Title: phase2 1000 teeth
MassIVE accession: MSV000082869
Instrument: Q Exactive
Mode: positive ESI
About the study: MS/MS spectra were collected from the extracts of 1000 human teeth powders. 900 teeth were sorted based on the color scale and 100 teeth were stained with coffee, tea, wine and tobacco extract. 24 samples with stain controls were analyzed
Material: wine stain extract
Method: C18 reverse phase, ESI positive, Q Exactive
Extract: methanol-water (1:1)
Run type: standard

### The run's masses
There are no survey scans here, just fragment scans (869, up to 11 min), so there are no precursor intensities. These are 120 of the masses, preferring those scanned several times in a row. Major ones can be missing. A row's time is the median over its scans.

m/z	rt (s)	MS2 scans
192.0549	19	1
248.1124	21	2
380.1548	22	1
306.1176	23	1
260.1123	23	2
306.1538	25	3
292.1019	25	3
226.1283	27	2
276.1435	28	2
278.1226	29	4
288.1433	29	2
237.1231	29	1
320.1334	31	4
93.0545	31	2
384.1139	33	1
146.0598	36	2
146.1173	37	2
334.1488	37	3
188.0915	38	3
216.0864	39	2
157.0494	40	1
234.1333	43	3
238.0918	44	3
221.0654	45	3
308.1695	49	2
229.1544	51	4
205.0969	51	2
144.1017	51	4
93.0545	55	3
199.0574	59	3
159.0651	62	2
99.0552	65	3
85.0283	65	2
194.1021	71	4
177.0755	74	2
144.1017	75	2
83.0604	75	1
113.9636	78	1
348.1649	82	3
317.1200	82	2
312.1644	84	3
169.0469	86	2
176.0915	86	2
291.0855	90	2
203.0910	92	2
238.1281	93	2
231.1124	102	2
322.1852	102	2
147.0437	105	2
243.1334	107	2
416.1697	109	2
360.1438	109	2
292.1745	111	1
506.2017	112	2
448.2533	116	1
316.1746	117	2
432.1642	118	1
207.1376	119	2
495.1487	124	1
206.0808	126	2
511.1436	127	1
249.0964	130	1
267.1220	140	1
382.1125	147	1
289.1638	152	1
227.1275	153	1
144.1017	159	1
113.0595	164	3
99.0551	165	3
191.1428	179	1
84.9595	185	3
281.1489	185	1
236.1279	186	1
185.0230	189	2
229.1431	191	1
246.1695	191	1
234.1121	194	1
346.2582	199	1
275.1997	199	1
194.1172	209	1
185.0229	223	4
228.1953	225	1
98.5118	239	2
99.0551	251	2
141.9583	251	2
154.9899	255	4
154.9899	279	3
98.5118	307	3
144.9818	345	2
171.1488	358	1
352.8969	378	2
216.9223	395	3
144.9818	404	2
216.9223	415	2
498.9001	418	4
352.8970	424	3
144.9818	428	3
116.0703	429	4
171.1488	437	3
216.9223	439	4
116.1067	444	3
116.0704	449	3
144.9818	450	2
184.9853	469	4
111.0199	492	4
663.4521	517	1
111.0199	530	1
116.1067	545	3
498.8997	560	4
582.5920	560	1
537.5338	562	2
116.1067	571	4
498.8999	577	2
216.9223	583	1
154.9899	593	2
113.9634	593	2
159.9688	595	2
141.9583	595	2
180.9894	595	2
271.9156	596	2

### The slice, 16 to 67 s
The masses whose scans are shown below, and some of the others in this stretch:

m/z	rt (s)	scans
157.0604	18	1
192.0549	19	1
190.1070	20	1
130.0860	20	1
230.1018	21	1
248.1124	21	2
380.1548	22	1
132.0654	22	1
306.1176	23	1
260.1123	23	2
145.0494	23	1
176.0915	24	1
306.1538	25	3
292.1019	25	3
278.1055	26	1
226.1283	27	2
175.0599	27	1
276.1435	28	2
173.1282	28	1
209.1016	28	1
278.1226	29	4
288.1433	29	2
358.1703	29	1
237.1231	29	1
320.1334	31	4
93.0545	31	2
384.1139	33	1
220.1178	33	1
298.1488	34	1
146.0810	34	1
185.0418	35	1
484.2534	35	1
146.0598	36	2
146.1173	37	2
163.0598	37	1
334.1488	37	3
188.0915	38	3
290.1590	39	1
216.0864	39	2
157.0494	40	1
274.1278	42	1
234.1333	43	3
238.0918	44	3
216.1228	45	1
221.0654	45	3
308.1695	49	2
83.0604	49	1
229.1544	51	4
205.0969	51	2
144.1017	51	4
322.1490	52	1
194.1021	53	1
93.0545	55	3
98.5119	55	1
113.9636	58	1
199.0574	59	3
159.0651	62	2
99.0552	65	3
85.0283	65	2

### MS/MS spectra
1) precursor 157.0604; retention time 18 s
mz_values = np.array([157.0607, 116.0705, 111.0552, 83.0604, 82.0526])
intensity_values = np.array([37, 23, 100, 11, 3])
[M+H]+ of C6H8N2O3, probably O=C(O)C(O)Cc1c[nH]cn1. Class: Azoles.
Assigned peaks:
157.0607 precursor
111.0552 C5H7N2O+
83.0604 C4H7N2+ from *Cc1c[nH]cn1
Structure candidates for C6H8N2O3 [M+H]+, most likely first:
O=C(O)C(O)Cc1c[nH]cn1 79%
other 21%

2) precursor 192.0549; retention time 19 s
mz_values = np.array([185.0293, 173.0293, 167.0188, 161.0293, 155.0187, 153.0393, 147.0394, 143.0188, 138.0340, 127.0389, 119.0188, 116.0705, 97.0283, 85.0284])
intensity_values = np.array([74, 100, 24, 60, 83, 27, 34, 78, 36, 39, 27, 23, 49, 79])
Small ions: 116.0705 C5H10NO2+, 97.0283 C5H5O2+, 85.0284 C4H5O2+.

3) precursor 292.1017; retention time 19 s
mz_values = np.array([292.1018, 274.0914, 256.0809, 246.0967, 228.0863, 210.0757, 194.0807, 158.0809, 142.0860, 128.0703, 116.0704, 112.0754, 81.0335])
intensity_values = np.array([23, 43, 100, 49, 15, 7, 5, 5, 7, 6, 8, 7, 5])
Composition C11H18NO8+; not identified further. Class: Carboxylic acids and derivatives.
Assigned peaks:
292.1018 precursor
274.0914 C11H16NO7+
256.0809 C11H14NO6+
246.0967 C10H16NO6+
228.0863 C10H14NO5+
210.0757 C10H12NO4+
194.0807 C10H12NO3+
158.0809 C7H12NO3+
142.0860 C7H12NO2+
128.0703 C6H10NO2+
116.0704 C5H10NO2+
112.0754 C6H10NO+
81.0335 C5H5O+

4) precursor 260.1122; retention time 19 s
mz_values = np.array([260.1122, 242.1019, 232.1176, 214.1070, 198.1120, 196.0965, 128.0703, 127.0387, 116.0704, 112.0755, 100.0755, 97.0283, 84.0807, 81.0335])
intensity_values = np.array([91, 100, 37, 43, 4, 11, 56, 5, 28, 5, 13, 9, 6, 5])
Composition C11H18NO6+; not identified further. Class: Carboxylic acids and derivatives.
Assigned peaks:
260.1122 precursor
242.1019 C11H16NO5+
232.1176 C10H18NO5+
214.1070 C10H16NO4+
196.0965 C10H14NO3+
128.0703 C6H10NO2+
127.0387 C6H7O3+
116.0704 C5H10NO2+
112.0755 C6H10NO+
100.0755 C5H10NO+
97.0283 C5H5O2+
84.0807 C5H10N+
81.0335 C5H5O+

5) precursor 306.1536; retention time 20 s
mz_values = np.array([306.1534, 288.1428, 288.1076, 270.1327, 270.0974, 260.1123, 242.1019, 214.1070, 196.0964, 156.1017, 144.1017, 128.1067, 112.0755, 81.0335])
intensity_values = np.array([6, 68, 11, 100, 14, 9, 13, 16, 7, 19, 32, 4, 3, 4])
Ion C13H24NO7+, likely [M+H]+ of C13H23NO7; structure open. Class: Carboxylic acids and derivatives.
Assigned peaks:
306.1534 precursor
288.1428 C13H22NO6+
270.1327 C13H20NO5+
260.1123 C11H18NO6+
242.1019 C11H16NO5+
214.1070 C10H16NO4+
196.0964 C10H14NO3+
156.1017 C8H14NO2+
144.1017 C7H14NO2+
128.1067 C7H14NO+
Structure candidates for C13H23NO7 [M+H]+, most likely first:
CCOC(=O)C1CCCN1CC(=O)C(O)C(O)C(O)CO (in silico) 15%
CCOC(=O)C1CCCN1CC1(O)OC(CO)C(O)C1O (in silico) 3%
CCOC(=O)C1CCCN1CC1(O)OCC(O)C(O)C1O (in silico) 3%
other 79%

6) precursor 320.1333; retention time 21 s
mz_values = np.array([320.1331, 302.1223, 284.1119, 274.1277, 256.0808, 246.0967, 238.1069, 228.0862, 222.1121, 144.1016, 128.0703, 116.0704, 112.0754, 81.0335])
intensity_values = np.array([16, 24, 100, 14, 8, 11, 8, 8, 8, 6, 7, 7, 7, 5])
Composition C13H22NO8+; not identified further. Class: Carboxylic acids and derivatives.
Assigned peaks:
320.1331 precursor
302.1223 C13H20NO7+
284.1119 C13H18NO6+
274.1277 C12H20NO6+
256.0808 C11H14NO6+
246.0967 C10H16NO6+
238.1069 C12H16NO4+
228.0862 C10H14NO5+
222.1121 C12H16NO3+
144.1016 C7H14NO2+
128.0703 C6H10NO2+
116.0704 C5H10NO2+
112.0754 C6H10NO+
81.0335 C5H5O+

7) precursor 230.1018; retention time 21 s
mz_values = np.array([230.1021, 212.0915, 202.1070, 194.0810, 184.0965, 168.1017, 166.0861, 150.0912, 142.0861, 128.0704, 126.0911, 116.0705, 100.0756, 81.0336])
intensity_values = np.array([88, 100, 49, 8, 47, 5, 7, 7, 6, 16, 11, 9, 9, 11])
Composition C10H16NO5+; not identified further.
Assigned peaks:
230.1021 precursor
212.0915 C10H14NO4+
202.1070 C9H16NO4+
194.0810 C10H12NO3+
184.0965 C9H14NO3+
168.1017 C9H14NO2+
166.0861 C9H12NO2+
150.0912 C9H12NO+
142.0861 C7H12NO2+
128.0704 C6H10NO2+
126.0911 C7H12NO+
116.0705 C5H10NO2+
100.0756 C5H10NO+
81.0336 C5H5O+

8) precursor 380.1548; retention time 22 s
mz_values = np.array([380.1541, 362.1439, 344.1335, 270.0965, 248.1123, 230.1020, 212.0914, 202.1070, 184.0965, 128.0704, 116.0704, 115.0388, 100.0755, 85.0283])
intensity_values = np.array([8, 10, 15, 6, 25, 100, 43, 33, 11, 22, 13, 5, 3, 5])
Composition C15H26NO10+; not identified further.
Assigned peaks:
380.1541 precursor
362.1439 C15H24NO9+
344.1335 C15H22NO8+
270.0965 C12H16NO6+
248.1123 C10H18NO6+
230.1020 C10H16NO5+
212.0914 C10H14NO4+
202.1070 C9H16NO4+
184.0965 C9H14NO3+
128.0704 C6H10NO2+
116.0704 C5H10NO2+
115.0388 C5H7O3+
85.0283 C4H5O2+

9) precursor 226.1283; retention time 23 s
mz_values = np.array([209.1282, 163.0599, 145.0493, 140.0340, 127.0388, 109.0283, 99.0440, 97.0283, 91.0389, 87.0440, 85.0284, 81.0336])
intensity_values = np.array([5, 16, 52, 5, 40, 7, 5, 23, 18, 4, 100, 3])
[M+NH4]+ of C8H16O6; a weak lead is Eleutheroside C, CCOC1OC(CO)C(O)C(O)C1O or something close to it. Class: Organooxygen compounds.
Assigned peaks:
163.0599 C6H11O5+
145.0493 C6H9O4+
127.0388 C6H7O3+
109.0283 C6H5O2+
99.0440 C5H7O2+
97.0283 C5H5O2+
91.0389 C3H7O3+
85.0284 C4H5O2+

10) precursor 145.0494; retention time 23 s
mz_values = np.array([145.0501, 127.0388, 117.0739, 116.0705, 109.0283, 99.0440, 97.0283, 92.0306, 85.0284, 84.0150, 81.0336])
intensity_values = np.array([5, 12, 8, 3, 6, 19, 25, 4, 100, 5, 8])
Composition C6H9O4+; not identified further. May be an in-source fragment.
Assigned peaks:
145.0501 precursor
127.0388 C6H7O3+
109.0283 C6H5O2+
99.0440 C5H7O2+
97.0283 C5H5O2+
85.0284 C4H5O2+
81.0336 C5H5O+

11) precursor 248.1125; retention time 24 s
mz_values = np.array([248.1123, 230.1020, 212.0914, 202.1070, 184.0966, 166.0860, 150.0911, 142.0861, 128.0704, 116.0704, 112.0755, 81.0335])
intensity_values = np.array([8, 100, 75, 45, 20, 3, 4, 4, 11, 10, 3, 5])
Composition C10H18NO6+; not identified further.
Assigned peaks:
248.1123 precursor
230.1020 C10H16NO5+
212.0914 C10H14NO4+
202.1070 C9H16NO4+
184.0966 C9H14NO3+
128.0704 C6H10NO2+
116.0704 C5H10NO2+
81.0335 C5H5O+

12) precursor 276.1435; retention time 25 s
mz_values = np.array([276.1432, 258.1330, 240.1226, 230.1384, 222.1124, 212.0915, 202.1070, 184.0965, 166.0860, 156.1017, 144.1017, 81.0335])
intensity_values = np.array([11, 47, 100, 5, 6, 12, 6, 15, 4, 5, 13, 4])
Composition C12H22NO6+; not identified further.
Assigned peaks:
276.1432 precursor
258.1330 C12H20NO5+
240.1226 C12H18NO4+
230.1384 C11H20NO4+
222.1124 C12H16NO3+
212.0915 C10H14NO4+
202.1070 C9H16NO4+
184.0965 C9H14NO3+
166.0860 C9H12NO2+
156.1017 C8H14NO2+
144.1017 C7H14NO2+

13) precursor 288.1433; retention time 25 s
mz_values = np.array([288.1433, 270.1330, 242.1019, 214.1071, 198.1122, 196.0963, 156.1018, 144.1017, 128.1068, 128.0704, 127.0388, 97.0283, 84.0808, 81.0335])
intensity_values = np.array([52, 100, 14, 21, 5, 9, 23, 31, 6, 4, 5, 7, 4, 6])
Elutes with scan 5, and the two masses fit one molecule, C13H23NO7, as [M+H]+ there and [M+H-H2O]+ here. That would make the ion C13H22NO6+.
Assigned peaks:
288.1433 precursor
270.1330 C13H20NO5+
242.1019 C11H16NO5+
214.1071 C10H16NO4+
198.1122 C10H16NO3+
196.0963 C10H14NO3+
156.1018 C8H14NO2+
144.1017 C7H14NO2+
128.1068 C7H14NO+
128.0704 C6H10NO2+
127.0388 C6H7O3+
97.0283 C5H5O2+
84.0808 C5H10N+
81.0335 C5H5O+

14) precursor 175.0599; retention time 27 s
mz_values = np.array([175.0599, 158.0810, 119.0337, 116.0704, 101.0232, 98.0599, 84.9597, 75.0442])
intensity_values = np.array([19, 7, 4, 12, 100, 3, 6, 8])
Composition C7H11O5+; not identified further. This scan alone may not settle the call.
Assigned peaks:
175.0599 precursor
101.0232 C4H5O3+
75.0442 C3H7O2+
Structure candidates for C7H10O5 [M+H]+, most likely first:
2-hydroxy-4-oxo-4-prop-2-enoxybutanoic acid, C=CCOC(=O)CC(O)C(=O)O 25%
2-[(4S)-2,2-dimethyl-5-oxo-1,3-dioxolan-4-yl]acetic acid, CC1(C)OC(=O)C(CC(=O)O)O1 4%
other 71%

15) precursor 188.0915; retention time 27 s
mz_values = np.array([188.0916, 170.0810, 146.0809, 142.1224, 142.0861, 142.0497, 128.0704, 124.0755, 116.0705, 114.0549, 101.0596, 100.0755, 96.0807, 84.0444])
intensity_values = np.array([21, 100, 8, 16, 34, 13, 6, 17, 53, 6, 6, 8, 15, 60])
Ion C8H14NO4+, likely [M+H]+ of C8H13NO4; structure open. Class: Carboxylic acids and derivatives. This scan alone may not settle the call.
Assigned peaks:
188.0916 precursor
170.0810 C8H12NO3+
146.0809 C6H12NO3+
142.0861 C7H12NO2+
142.0497 C6H8NO3+
128.0704 C6H10NO2+
124.0755 C7H10NO+
116.0705 C5H10NO2+
114.0549 C5H8NO2+
101.0596 C5H9O2+
100.0755 C5H10NO+
96.0807 C6H10N+
84.0444 C4H6NO+

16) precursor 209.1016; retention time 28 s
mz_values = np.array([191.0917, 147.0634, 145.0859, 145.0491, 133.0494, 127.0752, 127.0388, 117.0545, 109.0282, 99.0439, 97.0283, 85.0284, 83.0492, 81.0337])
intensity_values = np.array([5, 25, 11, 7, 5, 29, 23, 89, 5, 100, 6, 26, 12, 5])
Comes out with scan 9, and together they fit one molecule, C8H16O6, as [M+NH4]+ there and [M+H]+ here. The ion is then C8H17O6+.
Assigned peaks:
191.0917 C8H15O5+
145.0859 C7H13O3+
145.0491 C6H9O4+
133.0494 C5H9O4+
127.0752 C7H11O2+
127.0388 C6H7O3+
117.0545 C5H9O3+
109.0282 C6H5O2+
99.0439 C5H7O2+
97.0283 C5H5O2+
85.0284 C4H5O2+
83.0492 C5H7O+
81.0337 C5H5O+
Structure candidates for C8H16O6 [M+H]+, most likely first:
CCOC(=O)C(O)C(O)C(O)C(C)O (in silico) 14%
other 86%

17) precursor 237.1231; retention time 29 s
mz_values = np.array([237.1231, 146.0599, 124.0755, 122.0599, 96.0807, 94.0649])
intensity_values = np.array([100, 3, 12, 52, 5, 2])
Ion C12H17N2O3+, likely [M+H]+ of C12H16N2O3; structure open.
Assigned peaks:
237.1231 precursor
146.0599 C9H8NO+
124.0755 C7H10NO+
122.0599 C7H8NO+
96.0807 C6H10N+
Structure candidates for C12H16N2O3 [M+H]+, most likely first:
COc1ccc(CN2CCCC2C(=O)O)cn1 7%
CN1C=CC=C(C(=O)N2CCCC2C(=O)O)C1 (in silico) 3%
other 90%

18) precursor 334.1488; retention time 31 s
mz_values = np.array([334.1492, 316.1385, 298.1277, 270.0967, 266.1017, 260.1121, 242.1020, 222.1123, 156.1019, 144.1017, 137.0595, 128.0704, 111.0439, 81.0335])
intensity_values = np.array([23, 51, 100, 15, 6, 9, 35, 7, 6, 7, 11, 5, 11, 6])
Composition C14H24NO8+; not identified further.
Assigned peaks:
334.1492 precursor
316.1385 C14H22NO7+
298.1277 C14H20NO6+
270.0967 C12H16NO6+
266.1017 C13H16NO5+
260.1121 C11H18NO6+
242.1020 C11H16NO5+
222.1123 C12H16NO3+
156.1019 C8H14NO2+
144.1017 C7H14NO2+
137.0595 C8H9O2+
128.0704 C6H10NO2+
111.0439 C6H7O2+
81.0335 C5H5O+

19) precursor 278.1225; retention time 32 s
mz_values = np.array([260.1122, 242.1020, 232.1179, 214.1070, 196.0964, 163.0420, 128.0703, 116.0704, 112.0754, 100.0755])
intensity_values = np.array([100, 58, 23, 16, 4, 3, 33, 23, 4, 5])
Ion C11H20NO7+, likely [M+H]+ of C11H19NO7; structure open. Class: Carboxylic acids and derivatives.
Assigned peaks:
260.1122 C11H18NO6+
242.1020 C11H16NO5+
232.1179 C10H18NO5+
214.1070 C10H16NO4+
128.0703 C6H10NO2+
116.0704 C5H10NO2+
100.0755 C5H10NO+
Structure candidates for C11H19NO7 [M+H]+, most likely first:
N-(1-Deoxy-1-fructosyl)proline, O=C(O)C1CCCN1CC1(O)OC(CO)C(O)C1O 27%
O=C(O)C1CCCN1CC1(O)OCC(O)C(O)C1O 16%
O=C(OCC1OC(O)C(O)C(O)C1O)C1CCCN1 4%
O=CC(O)C(O)C(O)C(O)CN1CCCC1C(=O)O (in silico) 4%
other 49%

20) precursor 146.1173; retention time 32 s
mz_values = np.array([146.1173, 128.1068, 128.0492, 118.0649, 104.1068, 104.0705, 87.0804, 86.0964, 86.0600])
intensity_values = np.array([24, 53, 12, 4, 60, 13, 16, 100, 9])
Composition C7H16NO2+; not identified further.
Assigned peaks:
146.1173 precursor
128.1068 C7H14NO+
104.1068 C5H14NO+
104.0705 C4H10NO2+
87.0804 C5H11O+
86.0964 C5H12N+
86.0600 C4H8NO+

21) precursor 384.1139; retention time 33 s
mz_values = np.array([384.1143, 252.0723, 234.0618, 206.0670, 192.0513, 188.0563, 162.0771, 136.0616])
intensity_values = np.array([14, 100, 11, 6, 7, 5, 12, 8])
[M+H]+, C14H17N5O8, O=C(O)CC(Nc1ncnc2c1ncn2C1OC(CO)C(O)C1O)C(=O)O, S-N6-succinyladenosine [level 2]. (Purine nucleosides).
Assigned peaks:
384.1143 precursor
252.0723 C9H10N5O4+ from *n1cnc2c(NC(CC(=O)O)C(=O)O)ncnc21
234.0618 C9H8N5O3+
206.0670 C8H8N5O2+
192.0513 C7H6N5O2+
188.0563 C8H6N5O+
162.0771 C7H8N5+
136.0616 C5H6N5+ protonated adenine

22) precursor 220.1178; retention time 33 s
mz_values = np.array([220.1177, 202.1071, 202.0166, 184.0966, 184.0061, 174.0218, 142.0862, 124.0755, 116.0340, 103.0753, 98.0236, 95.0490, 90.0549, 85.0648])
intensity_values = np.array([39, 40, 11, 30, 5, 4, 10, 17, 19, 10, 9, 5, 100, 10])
pantothenic acid, C9H17NO5, [M+H]+, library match (level 2). SMILES CC(C)(CO)C(O)C(=O)NCCC(=O)O. Class: Organic oxygen compounds / Organooxygen compounds.
Assigned peaks:
220.1177 precursor
202.1071 C9H16NO4+
184.0966 C9H14NO3+
142.0862 C7H12NO2+
124.0755 C7H10NO+
116.0340 C4H6NO3+ from *C(=O)NCCC(=O)O
103.0753 C5H11O2+ from *C(O)C(C)(C)CO
98.0236 C4H4NO2+
95.0490 C6H7O+
90.0549 C3H8NO2+
85.0648 C5H9O+

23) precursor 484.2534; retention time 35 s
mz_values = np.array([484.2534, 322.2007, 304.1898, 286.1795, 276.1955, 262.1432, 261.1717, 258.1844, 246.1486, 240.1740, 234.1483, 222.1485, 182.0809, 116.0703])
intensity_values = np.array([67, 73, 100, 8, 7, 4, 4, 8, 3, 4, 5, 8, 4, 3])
Composition C24H38NO9+; not identified further.
Assigned peaks:
484.2534 precursor
322.2007 C18H28NO4+
304.1898 C18H26NO3+
286.1795 C18H24NO2+
276.1955 C17H26NO2+
262.1432 C15H20NO3+
258.1844 C17H24NO+
234.1483 C14H20NO2+
222.1485 C13H20NO2+
182.0809 C9H12NO3+

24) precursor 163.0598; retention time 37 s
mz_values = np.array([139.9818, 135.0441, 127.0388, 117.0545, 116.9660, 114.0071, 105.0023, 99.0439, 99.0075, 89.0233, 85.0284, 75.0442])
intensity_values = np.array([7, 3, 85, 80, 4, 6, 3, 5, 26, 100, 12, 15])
Composition C6H11O5+; not identified further.
Assigned peaks:
127.0388 C6H7O3+
117.0545 C5H9O3+
99.0439 C5H7O2+
99.0075 C4H3O3+
89.0233 C3H5O3+
85.0284 C4H5O2+
75.0442 C3H7O2+

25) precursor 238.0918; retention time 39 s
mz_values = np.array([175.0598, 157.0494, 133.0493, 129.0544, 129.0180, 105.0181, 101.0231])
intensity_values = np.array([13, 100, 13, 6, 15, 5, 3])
Ion C8H16NO7+, likely [M+NH4]+ of C8H12O7; structure open.
Assigned peaks:
175.0598 C7H11O5+
157.0494 C7H9O4+
133.0493 C5H9O4+
129.0544 C6H9O3+
129.0180 C5H5O4+
105.0181 C3H5O4+

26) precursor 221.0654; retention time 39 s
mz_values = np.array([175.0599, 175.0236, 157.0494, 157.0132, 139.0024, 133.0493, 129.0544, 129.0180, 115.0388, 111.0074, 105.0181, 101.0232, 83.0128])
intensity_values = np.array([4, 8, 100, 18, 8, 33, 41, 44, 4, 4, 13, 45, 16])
Appears at about the same time as scan 25, and the two masses fit one molecule, C8H12O7, as [M+NH4]+ there and [M+H]+ here. The ion is then C8H13O7+.
Assigned peaks:
175.0236 C6H7O6+
157.0494 C7H9O4+
157.0132 C6H5O5+
133.0493 C5H9O4+
129.0544 C6H9O3+
129.0180 C5H5O4+
115.0388 C5H7O3+
111.0074 C5H3O3+
105.0181 C3H5O4+
101.0232 C4H5O3+
83.0128 C4H3O2+
Structure candidates for C8H12O7 [M+H]+, most likely first:
2-(2-ethoxy-2-oxoethyl)-2-hydroxybutanedioic acid, CCOC(=O)CC(O)(CC(=O)O)C(=O)O 6%
CCOC(=O)C1OC(=O)C(O)C(O)C1O 5%
3-ethoxycarbonyl-2,3-dihydroxy-4-oxopentanoic acid, CCOC(=O)C(O)(C(C)=O)C(O)C(=O)O 4%
3-ethoxycarbonyl-3-hydroxypentanedioic acid, CCOC(=O)C(O)(CC(=O)O)CC(=O)O 4%
other 81%

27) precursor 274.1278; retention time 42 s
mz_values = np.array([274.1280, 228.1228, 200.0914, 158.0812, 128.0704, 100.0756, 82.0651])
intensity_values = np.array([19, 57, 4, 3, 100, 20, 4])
Tentative composition C12H20NO6+. Another ion of the same compound would help confirm this.
Assigned peaks:
274.1280 precursor
228.1228 C11H18NO4+
128.0704 C6H10NO2+
100.0756 C5H10NO+
82.0651 C5H8N+

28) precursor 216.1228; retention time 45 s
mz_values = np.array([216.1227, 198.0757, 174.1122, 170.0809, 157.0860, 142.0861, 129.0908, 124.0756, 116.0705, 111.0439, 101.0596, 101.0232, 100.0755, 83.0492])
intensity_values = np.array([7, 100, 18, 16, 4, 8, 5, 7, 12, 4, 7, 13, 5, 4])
Ion C10H18NO4+, likely [M+H]+ of C10H17NO4; structure open. Much of the strong signal is not assigned to this ion.

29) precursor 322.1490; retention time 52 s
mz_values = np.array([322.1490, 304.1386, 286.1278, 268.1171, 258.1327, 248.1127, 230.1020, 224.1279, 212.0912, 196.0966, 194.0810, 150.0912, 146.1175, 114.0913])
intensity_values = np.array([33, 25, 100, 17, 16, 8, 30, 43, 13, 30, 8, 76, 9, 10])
Ion C13H24NO8+, likely [M+H]+ of C13H23NO8; structure open.
Assigned peaks:
322.1490 precursor
304.1386 C13H22NO7+
286.1278 C13H20NO6+
268.1171 C13H18NO5+
258.1327 C12H20NO5+
248.1127 C10H18NO6+
230.1020 C10H16NO5+
224.1279 C12H18NO3+
212.0912 C10H14NO4+
196.0966 C10H14NO3+
194.0810 C10H12NO3+
150.0912 C9H12NO+
146.1175 C7H16NO2+
114.0913 C6H12NO+

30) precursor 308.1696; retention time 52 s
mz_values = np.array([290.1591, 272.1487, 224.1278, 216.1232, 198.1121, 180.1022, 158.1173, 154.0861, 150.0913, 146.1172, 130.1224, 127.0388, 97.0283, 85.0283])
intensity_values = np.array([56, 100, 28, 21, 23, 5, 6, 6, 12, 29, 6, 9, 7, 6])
Ion C13H26NO7+, likely [M+H]+ of C13H25NO7; structure open. Class: Carboxylic acids and derivatives.
Assigned peaks:
290.1591 C13H24NO6+
272.1487 C13H22NO5+
224.1278 C12H18NO3+
216.1232 C10H18NO4+
198.1121 C10H16NO3+
180.1022 C10H14NO2+
158.1173 C8H16NO2+
154.0861 C8H12NO2+
150.0913 C9H12NO+
146.1172 C7H16NO2+
130.1224 C7H16NO+
127.0388 C6H7O3+
97.0283 C5H5O2+
85.0283 C4H5O2+

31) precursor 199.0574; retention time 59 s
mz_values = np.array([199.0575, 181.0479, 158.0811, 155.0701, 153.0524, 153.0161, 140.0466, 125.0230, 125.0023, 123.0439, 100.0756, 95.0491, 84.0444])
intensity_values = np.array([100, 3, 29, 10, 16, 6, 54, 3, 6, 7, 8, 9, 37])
Ion C7H12NaO5+, likely [M+Na]+ of C7H12O5; structure open. Another ion of the same compound would help confirm this.
Assigned peaks:
199.0575 precursor
153.0524 C6H10NaO3+
153.0161 C5H6NaO4+
140.0466 C7H8O3+•
125.0230 C6H5O3+
123.0439 C7H7O2+
95.0491 C6H7O+

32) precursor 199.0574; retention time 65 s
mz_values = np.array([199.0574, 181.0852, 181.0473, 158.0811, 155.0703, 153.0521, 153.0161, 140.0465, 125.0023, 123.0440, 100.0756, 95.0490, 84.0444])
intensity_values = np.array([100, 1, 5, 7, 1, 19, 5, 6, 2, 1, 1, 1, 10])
Ion C7H12NaO5+, likely [M+Na]+ of C7H12O5; structure open. Another ion of the same compound would help confirm this.
Assigned peaks:
199.0574 precursor
181.0473 C7H10NaO4+
153.0521 C6H10NaO3+
153.0161 C5H6NaO4+
140.0465 C7H8O3+•

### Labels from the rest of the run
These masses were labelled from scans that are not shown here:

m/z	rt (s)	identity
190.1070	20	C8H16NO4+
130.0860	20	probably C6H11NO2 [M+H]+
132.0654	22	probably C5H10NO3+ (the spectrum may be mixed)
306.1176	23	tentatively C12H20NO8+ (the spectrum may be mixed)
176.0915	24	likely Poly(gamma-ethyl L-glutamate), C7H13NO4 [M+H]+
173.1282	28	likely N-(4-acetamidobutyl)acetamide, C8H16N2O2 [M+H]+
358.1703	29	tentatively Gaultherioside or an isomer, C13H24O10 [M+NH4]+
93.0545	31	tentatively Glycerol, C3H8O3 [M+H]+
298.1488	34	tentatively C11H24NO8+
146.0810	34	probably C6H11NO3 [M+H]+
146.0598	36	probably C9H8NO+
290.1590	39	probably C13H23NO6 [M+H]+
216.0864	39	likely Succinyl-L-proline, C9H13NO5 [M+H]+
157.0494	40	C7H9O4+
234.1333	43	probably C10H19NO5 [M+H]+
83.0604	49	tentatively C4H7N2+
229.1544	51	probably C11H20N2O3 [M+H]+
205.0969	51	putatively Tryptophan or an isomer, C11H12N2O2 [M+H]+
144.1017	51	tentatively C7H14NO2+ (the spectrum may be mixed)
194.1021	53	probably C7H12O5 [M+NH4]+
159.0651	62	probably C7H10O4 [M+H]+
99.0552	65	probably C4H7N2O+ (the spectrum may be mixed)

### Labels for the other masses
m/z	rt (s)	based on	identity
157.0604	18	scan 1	likely O=C(O)C(O)Cc1c[nH]cn1, C6H8N2O3 [M+H]+
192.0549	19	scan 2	unlabelled
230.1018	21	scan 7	C10H16NO5+
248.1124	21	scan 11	C10H18NO6+
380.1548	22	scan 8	C15H26NO10+
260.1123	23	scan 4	C11H18NO6+
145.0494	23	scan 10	C6H9O4+
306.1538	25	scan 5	probably C13H23NO7 [M+H]+
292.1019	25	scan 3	C11H18NO8+
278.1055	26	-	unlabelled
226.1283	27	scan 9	tentatively Eleutheroside C or an isomer, C8H16O6 [M+NH4]+
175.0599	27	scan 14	probably C7H11O5+
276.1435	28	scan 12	C12H22NO6+
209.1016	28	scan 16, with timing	probably [M+H]+ of the molecule that gives 226.1283 (tentatively Eleutheroside C or an isomer)
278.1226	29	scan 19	probably C11H19NO7 [M+H]+
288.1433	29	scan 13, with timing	probably [M+H-H2O]+ of the molecule that gives 306.1538 (C13H23NO7)
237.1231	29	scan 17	probably C12H16N2O3 [M+H]+
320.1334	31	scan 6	C13H22NO8+
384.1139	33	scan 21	putatively S-N6-succinyladenosine, C14H17N5O8 [M+H]+
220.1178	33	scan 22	putatively pantothenic acid, C9H17NO5 [M+H]+
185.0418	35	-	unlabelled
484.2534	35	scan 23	C24H38NO9+
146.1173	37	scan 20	C7H16NO2+
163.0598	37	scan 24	C6H11O5+
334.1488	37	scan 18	C14H24NO8+
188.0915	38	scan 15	probably C8H13NO4 [M+H]+
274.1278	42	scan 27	tentatively C12H20NO6+
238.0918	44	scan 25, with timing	probably [M+NH4]+ of the molecule that gives 221.0654 (C8H12O7)
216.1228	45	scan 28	probably C10H17NO4 [M+H]+ (the spectrum may be mixed)
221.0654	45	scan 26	probably C8H12O7 [M+H]+
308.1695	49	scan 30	probably C13H25NO7 [M+H]+
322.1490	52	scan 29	probably C13H23NO8 [M+H]+
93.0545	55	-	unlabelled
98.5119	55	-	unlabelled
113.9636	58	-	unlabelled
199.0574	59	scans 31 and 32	probably C7H12O5 [M+Na]+
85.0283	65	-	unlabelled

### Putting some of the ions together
- At 25 s, 2 masses probably come from one molecule, C13H23NO7: 306.1538 [M+H]+ and 288.1433 [M+H-H2O]+.
- At 27 s, 2 masses probably come from one molecule, tentatively Eleutheroside C or an isomer (C8H16O6): 226.1283 [M+NH4]+ and 209.1016 [M+H]+.
- At 45 s, 2 masses probably come from one molecule, C8H12O7: 221.0654 [M+H]+ and 238.0918 [M+NH4]+.